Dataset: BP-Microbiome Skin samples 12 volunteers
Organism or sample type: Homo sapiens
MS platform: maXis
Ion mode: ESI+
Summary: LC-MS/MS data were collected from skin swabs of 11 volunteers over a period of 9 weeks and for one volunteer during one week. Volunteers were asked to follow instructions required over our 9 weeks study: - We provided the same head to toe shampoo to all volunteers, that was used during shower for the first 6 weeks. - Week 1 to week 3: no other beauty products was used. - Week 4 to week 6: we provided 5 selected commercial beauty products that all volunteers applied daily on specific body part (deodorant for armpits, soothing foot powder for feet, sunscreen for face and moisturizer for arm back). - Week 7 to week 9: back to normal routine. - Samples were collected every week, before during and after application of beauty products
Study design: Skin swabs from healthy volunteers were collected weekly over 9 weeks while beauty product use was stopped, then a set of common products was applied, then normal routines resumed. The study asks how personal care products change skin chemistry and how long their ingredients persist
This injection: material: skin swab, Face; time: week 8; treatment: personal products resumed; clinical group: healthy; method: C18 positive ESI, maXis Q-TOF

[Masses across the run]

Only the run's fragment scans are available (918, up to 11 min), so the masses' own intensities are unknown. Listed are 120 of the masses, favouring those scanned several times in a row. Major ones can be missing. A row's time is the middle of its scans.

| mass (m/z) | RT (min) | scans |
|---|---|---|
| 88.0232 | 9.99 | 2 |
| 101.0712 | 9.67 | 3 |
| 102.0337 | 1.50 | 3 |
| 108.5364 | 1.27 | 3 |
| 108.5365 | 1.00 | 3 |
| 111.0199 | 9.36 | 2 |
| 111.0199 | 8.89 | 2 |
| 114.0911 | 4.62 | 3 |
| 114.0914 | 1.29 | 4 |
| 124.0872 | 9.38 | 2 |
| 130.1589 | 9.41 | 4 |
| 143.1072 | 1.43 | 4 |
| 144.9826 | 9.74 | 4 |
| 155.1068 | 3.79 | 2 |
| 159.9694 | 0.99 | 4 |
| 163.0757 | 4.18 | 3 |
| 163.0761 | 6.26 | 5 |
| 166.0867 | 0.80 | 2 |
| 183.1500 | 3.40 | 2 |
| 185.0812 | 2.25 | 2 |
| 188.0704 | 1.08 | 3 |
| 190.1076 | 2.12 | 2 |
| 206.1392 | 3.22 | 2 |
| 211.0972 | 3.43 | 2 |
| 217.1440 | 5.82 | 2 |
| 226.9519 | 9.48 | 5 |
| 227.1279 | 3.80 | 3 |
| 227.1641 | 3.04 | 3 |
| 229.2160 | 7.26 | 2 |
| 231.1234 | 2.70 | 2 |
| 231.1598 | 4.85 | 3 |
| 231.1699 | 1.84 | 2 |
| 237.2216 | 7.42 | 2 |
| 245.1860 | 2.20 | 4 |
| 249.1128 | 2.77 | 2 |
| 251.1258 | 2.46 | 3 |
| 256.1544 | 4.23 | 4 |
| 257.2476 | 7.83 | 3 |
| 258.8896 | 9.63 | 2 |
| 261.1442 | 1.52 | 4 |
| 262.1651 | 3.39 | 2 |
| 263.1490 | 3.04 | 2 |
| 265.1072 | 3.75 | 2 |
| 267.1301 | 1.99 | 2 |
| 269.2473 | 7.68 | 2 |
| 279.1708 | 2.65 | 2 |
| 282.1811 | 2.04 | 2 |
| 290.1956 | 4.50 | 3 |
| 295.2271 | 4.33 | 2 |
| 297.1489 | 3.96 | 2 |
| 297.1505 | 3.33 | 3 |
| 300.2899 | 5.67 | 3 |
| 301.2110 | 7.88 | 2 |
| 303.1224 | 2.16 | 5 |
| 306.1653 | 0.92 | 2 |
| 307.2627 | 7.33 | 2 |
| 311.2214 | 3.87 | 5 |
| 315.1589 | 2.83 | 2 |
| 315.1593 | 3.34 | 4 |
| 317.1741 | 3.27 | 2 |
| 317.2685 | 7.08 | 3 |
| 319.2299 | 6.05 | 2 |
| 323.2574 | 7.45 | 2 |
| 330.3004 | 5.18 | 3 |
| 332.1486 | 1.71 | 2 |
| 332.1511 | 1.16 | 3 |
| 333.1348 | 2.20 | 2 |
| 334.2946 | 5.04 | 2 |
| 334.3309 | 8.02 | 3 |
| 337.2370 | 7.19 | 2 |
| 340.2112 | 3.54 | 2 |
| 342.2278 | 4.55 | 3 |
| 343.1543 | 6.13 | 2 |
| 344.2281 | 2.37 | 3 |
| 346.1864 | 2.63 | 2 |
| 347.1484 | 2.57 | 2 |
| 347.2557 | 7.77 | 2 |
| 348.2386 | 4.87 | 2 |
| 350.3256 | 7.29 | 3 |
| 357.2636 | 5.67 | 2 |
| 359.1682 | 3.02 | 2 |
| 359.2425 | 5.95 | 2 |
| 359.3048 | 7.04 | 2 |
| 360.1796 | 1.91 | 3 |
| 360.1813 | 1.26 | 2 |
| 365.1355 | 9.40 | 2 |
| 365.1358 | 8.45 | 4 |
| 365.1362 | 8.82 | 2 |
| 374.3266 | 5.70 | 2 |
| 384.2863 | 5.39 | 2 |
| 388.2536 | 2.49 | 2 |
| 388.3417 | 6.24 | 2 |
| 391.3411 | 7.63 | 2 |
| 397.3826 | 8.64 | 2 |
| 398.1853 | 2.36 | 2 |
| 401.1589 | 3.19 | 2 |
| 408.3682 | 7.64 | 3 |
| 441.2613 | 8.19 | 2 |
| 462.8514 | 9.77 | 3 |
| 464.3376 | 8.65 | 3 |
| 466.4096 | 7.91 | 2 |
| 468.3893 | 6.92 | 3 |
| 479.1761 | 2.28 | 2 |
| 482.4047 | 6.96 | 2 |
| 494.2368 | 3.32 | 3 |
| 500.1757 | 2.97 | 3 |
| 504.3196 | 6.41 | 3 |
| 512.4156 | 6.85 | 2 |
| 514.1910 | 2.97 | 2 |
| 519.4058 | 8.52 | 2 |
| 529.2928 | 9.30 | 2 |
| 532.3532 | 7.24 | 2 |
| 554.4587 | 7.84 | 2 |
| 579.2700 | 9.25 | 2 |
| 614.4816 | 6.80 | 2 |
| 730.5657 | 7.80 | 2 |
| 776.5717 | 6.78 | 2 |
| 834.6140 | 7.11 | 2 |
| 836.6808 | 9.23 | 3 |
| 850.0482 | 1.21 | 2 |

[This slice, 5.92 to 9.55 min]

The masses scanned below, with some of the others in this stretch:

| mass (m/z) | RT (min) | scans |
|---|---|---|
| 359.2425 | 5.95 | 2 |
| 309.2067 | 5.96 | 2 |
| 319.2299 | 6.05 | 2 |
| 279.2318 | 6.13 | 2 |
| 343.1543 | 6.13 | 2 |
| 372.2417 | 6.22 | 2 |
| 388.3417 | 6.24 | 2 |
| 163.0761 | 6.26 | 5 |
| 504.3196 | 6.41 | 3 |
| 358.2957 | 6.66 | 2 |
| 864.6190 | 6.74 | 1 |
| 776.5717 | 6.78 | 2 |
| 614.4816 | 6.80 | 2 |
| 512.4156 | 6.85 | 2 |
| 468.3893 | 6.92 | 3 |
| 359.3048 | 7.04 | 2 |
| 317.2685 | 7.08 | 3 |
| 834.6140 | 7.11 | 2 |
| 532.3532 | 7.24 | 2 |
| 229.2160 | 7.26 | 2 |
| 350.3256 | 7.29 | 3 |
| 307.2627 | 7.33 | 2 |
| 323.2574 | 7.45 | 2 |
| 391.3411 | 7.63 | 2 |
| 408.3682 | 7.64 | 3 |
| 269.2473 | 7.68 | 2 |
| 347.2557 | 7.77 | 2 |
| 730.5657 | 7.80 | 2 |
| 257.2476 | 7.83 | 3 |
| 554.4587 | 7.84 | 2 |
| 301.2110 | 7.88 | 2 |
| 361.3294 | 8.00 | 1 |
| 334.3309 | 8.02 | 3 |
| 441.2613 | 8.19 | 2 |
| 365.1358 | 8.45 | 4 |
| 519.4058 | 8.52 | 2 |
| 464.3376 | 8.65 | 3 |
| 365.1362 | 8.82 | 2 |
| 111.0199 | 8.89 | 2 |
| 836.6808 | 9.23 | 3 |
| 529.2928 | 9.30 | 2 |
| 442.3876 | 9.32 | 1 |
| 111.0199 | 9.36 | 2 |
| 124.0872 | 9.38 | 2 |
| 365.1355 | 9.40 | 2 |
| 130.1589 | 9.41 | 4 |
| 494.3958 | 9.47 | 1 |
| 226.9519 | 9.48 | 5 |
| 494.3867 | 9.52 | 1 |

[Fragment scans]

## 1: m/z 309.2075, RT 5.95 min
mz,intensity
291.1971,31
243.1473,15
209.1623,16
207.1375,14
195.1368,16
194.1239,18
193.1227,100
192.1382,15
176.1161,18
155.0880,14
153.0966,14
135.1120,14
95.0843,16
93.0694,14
Likely the lipid FA 18:4;O2 (C18H28O4, [M+H]+).

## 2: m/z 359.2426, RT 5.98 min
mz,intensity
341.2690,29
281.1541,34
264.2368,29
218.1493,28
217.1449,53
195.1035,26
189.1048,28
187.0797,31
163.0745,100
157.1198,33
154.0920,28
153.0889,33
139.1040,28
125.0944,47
No formula scored well. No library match.

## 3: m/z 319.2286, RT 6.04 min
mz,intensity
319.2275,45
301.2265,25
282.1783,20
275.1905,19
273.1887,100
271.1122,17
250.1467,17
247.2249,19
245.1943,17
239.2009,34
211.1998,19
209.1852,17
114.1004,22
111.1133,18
Ion formula probably C20H31O3+. This scan alone may not settle the call. Some main peaks are unassigned, so the spectrum may be mixed.

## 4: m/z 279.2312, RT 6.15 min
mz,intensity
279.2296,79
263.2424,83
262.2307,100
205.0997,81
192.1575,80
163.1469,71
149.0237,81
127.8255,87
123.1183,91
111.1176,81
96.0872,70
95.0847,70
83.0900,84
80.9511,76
Ion formula probably C18H31O2+. Some main peaks are unassigned, so the spectrum may be mixed.

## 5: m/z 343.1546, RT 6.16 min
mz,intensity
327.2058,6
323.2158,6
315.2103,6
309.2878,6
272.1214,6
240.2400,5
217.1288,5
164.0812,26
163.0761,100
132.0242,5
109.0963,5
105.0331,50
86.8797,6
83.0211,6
Tentatively Di(propylene glycol) dibenzoate, CC(COCC(C)OC(=O)c1ccccc1)OC(=O)c1ccccc1 (C20H22O5, [M+H]+). This scan alone may not settle the call.
Peaks: m/z 163.0761 C10H11O2+; m/z 105.0331 C7H5O+
Ranked candidates for C20H22O5 [M+H]+: 53% Di(propylene glycol) dibenzoate, CC(COCC(C)OC(=O)c1ccccc1)OC(=O)c1ccccc1; 9% 3-(3-benzoyloxypropoxy)propyl benzoate, O=C(OCCCOCCCOC(=O)c1ccccc1)c1ccccc1; 7% 2-(2-benzoyloxypropoxy)propyl benzoate, CC(COC(=O)c1ccccc1)OCC(C)OC(=O)c1ccccc1; 3% 3-(2-benzoyloxypropoxy)propyl benzoate, CC(COCCCOC(=O)c1ccccc1)OC(=O)c1ccccc1; 28% not listed

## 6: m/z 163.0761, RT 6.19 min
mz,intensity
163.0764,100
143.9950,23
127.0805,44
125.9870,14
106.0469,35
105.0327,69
Ion formula probably C10H11O2+.

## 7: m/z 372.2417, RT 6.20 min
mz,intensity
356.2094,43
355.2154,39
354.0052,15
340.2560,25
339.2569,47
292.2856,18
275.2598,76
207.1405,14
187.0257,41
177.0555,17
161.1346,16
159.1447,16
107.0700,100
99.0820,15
Composition C16H38NO6S+; not identified further. This scan alone may not settle the call.

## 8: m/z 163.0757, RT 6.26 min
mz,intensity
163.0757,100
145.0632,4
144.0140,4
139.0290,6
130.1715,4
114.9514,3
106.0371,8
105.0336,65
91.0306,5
Composition C10H11O2+; not identified further. This scan alone may not settle the call.
Peaks: m/z 163.0757 C10H11O2+ (precursor); m/z 145.0632 C10H9O+ (loss of H2O); m/z 105.0336 C7H5O+ (loss of C3H6O)
Ranked candidates for C10H10O2 [M+H]+: 26% Benzoylacetone, CC(=O)CC(=O)c1ccccc1; 13% Allyl benzoate, C=CCOC(=O)c1ccccc1; 3% cyclopropyl benzoate, O=C(OC1CC1)c1ccccc1; 58% not listed

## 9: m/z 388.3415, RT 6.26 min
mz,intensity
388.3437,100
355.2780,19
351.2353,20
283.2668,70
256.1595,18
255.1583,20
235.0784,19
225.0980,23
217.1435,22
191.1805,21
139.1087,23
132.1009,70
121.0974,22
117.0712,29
Ion formula probably C22H46NO4+. This scan alone may not settle the call.

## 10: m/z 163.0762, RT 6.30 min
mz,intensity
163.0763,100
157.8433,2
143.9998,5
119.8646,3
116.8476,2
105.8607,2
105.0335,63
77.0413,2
Composition C10H11O2+; not identified further. This scan alone may not settle the call.
Peaks: m/z 163.0763 C10H11O2+ (precursor); m/z 105.0335 C7H5O+ (loss of C3H6O)
Ranked candidates for C10H10O2 [M+H]+: 37% Benzoylacetone, CC(=O)CC(=O)c1ccccc1; 16% Allyl benzoate, C=CCOC(=O)c1ccccc1; 47% not listed

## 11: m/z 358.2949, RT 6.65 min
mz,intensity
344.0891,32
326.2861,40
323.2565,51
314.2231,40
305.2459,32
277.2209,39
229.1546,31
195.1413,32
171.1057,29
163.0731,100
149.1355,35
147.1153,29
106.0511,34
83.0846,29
Ion formula probably C20H40NO4+. The call may need more than this one scan. Some main peaks are unassigned, so the spectrum may be mixed.

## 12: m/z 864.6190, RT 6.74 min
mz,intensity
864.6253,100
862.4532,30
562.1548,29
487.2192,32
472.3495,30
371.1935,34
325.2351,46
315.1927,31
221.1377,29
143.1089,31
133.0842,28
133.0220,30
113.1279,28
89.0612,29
Ion formula probably C42H90NO16+. This scan alone may not settle the call.

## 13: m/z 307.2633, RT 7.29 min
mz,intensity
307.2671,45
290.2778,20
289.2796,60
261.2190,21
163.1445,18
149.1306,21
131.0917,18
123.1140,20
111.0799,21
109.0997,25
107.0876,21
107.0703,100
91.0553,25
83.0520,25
Ion formula probably C20H35O2+. Some main peaks are unassigned, so the spectrum may be mixed.

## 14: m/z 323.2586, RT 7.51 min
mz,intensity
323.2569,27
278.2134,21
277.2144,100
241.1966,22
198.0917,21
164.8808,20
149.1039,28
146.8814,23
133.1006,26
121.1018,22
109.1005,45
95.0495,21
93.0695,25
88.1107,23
Ion formula probably C20H35O3+. Some main peaks are unassigned, so the spectrum may be mixed.

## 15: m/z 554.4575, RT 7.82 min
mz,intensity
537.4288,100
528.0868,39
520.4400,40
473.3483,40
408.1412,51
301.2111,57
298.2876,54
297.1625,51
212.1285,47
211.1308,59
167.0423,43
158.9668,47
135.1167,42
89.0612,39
Ion formula probably C29H64NO8+. This scan alone may not settle the call. Some main peaks are unassigned, so the spectrum may be mixed.

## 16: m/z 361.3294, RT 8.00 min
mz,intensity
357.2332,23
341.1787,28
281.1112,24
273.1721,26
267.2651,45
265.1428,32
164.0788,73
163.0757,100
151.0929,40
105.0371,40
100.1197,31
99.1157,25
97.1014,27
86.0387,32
Composition C21H45O4+; not identified further. This scan alone may not settle the call. Some main peaks are unassigned, so the spectrum may be mixed.

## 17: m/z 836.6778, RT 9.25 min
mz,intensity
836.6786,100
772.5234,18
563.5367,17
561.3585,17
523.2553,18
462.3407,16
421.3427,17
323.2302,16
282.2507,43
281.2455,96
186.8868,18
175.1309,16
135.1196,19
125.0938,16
Ion formula probably C53H90NO6+.

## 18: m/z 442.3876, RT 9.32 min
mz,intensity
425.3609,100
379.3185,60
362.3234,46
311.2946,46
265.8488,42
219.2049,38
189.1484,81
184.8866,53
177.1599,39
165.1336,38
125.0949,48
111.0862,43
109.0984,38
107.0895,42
Ion formula probably C26H52NO4+. Some main peaks are unassigned, so the spectrum may be mixed.

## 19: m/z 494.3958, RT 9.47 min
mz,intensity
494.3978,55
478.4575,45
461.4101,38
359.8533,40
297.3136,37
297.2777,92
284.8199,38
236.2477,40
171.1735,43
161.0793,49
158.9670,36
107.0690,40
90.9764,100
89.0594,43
Fragments with one fitting formula: 107.0690 C4H11O3+, 89.0594 C4H9O2+. Possible markers: 89.0594 (polyethylene glycol unit). No formula scored well. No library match.

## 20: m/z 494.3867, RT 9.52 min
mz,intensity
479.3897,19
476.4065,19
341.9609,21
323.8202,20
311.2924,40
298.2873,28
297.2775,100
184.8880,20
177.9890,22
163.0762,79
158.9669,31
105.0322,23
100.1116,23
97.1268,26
Ion formula probably C29H52NO5+. This scan alone may not settle the call.

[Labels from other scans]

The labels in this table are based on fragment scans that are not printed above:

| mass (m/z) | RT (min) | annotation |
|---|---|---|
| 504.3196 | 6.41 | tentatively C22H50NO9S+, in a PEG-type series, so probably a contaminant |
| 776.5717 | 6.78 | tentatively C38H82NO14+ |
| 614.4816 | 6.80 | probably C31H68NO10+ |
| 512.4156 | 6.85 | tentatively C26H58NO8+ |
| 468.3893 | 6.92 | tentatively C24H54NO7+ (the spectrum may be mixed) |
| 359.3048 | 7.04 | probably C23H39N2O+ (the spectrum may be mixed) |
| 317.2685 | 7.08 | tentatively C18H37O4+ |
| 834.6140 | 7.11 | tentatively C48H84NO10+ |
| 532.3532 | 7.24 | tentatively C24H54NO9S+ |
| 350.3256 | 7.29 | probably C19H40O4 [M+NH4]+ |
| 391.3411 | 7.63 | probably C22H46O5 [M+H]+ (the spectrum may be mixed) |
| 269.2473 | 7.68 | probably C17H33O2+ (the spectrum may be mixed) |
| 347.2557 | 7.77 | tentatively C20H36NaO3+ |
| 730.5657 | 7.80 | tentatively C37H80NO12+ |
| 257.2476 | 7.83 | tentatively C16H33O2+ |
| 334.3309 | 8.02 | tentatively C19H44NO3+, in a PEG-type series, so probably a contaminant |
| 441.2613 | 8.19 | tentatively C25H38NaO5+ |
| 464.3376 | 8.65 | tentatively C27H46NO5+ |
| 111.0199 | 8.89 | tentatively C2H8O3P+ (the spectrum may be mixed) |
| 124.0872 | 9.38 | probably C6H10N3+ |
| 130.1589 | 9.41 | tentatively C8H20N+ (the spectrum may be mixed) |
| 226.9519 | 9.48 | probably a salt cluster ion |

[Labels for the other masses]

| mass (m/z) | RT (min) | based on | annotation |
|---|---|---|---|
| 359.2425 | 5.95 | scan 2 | not assigned |
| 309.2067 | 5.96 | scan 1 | likely FA 18:4;O2, C18H28O4 [M+H]+ |
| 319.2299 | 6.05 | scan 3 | tentatively C20H31O3+ (the spectrum may be mixed) |
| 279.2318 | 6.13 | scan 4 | tentatively C18H31O2+ (the spectrum may be mixed) |
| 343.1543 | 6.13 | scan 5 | tentatively Di(propylene glycol) dibenzoate, C20H22O5 [M+H]+, usually a lab contaminant |
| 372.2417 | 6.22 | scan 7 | probably C16H38NO6S+, in a PEG-type series, so probably a contaminant |
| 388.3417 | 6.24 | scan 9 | tentatively C22H46NO4+ |
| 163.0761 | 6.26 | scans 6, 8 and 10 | tentatively C10H11O2+ |
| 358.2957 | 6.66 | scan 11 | tentatively C20H40NO4+ (the spectrum may be mixed) |
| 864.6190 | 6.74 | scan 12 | tentatively C42H90NO16+ |
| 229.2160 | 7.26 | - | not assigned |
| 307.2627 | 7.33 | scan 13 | tentatively C20H35O2+ (the spectrum may be mixed) |
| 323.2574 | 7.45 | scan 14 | tentatively C20H35O3+ (the spectrum may be mixed) |
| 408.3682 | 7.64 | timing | probably [M+NH4]+ of the molecule that gives 391.3411 (C22H46O5) |
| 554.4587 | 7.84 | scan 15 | tentatively C29H64NO8+ (the spectrum may be mixed), in a PEG-type series, so probably a contaminant |
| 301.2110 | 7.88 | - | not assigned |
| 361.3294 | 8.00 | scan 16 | probably C21H45O4+ (the spectrum may be mixed) |
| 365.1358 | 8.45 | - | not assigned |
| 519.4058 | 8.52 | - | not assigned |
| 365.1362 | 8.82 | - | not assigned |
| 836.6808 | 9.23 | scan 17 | tentatively C53H90NO6+ |
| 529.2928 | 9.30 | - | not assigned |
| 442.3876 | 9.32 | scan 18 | tentatively C26H52NO4+ (the spectrum may be mixed) |
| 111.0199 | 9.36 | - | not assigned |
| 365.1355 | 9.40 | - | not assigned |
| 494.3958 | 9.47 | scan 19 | not assigned |
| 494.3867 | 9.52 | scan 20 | tentatively C29H52NO5+ |

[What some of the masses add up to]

- At 7.63 min, 2 masses probably come from one molecule, C22H46O5: 391.3411 [M+H]+ and 408.3682 [M+NH4]+.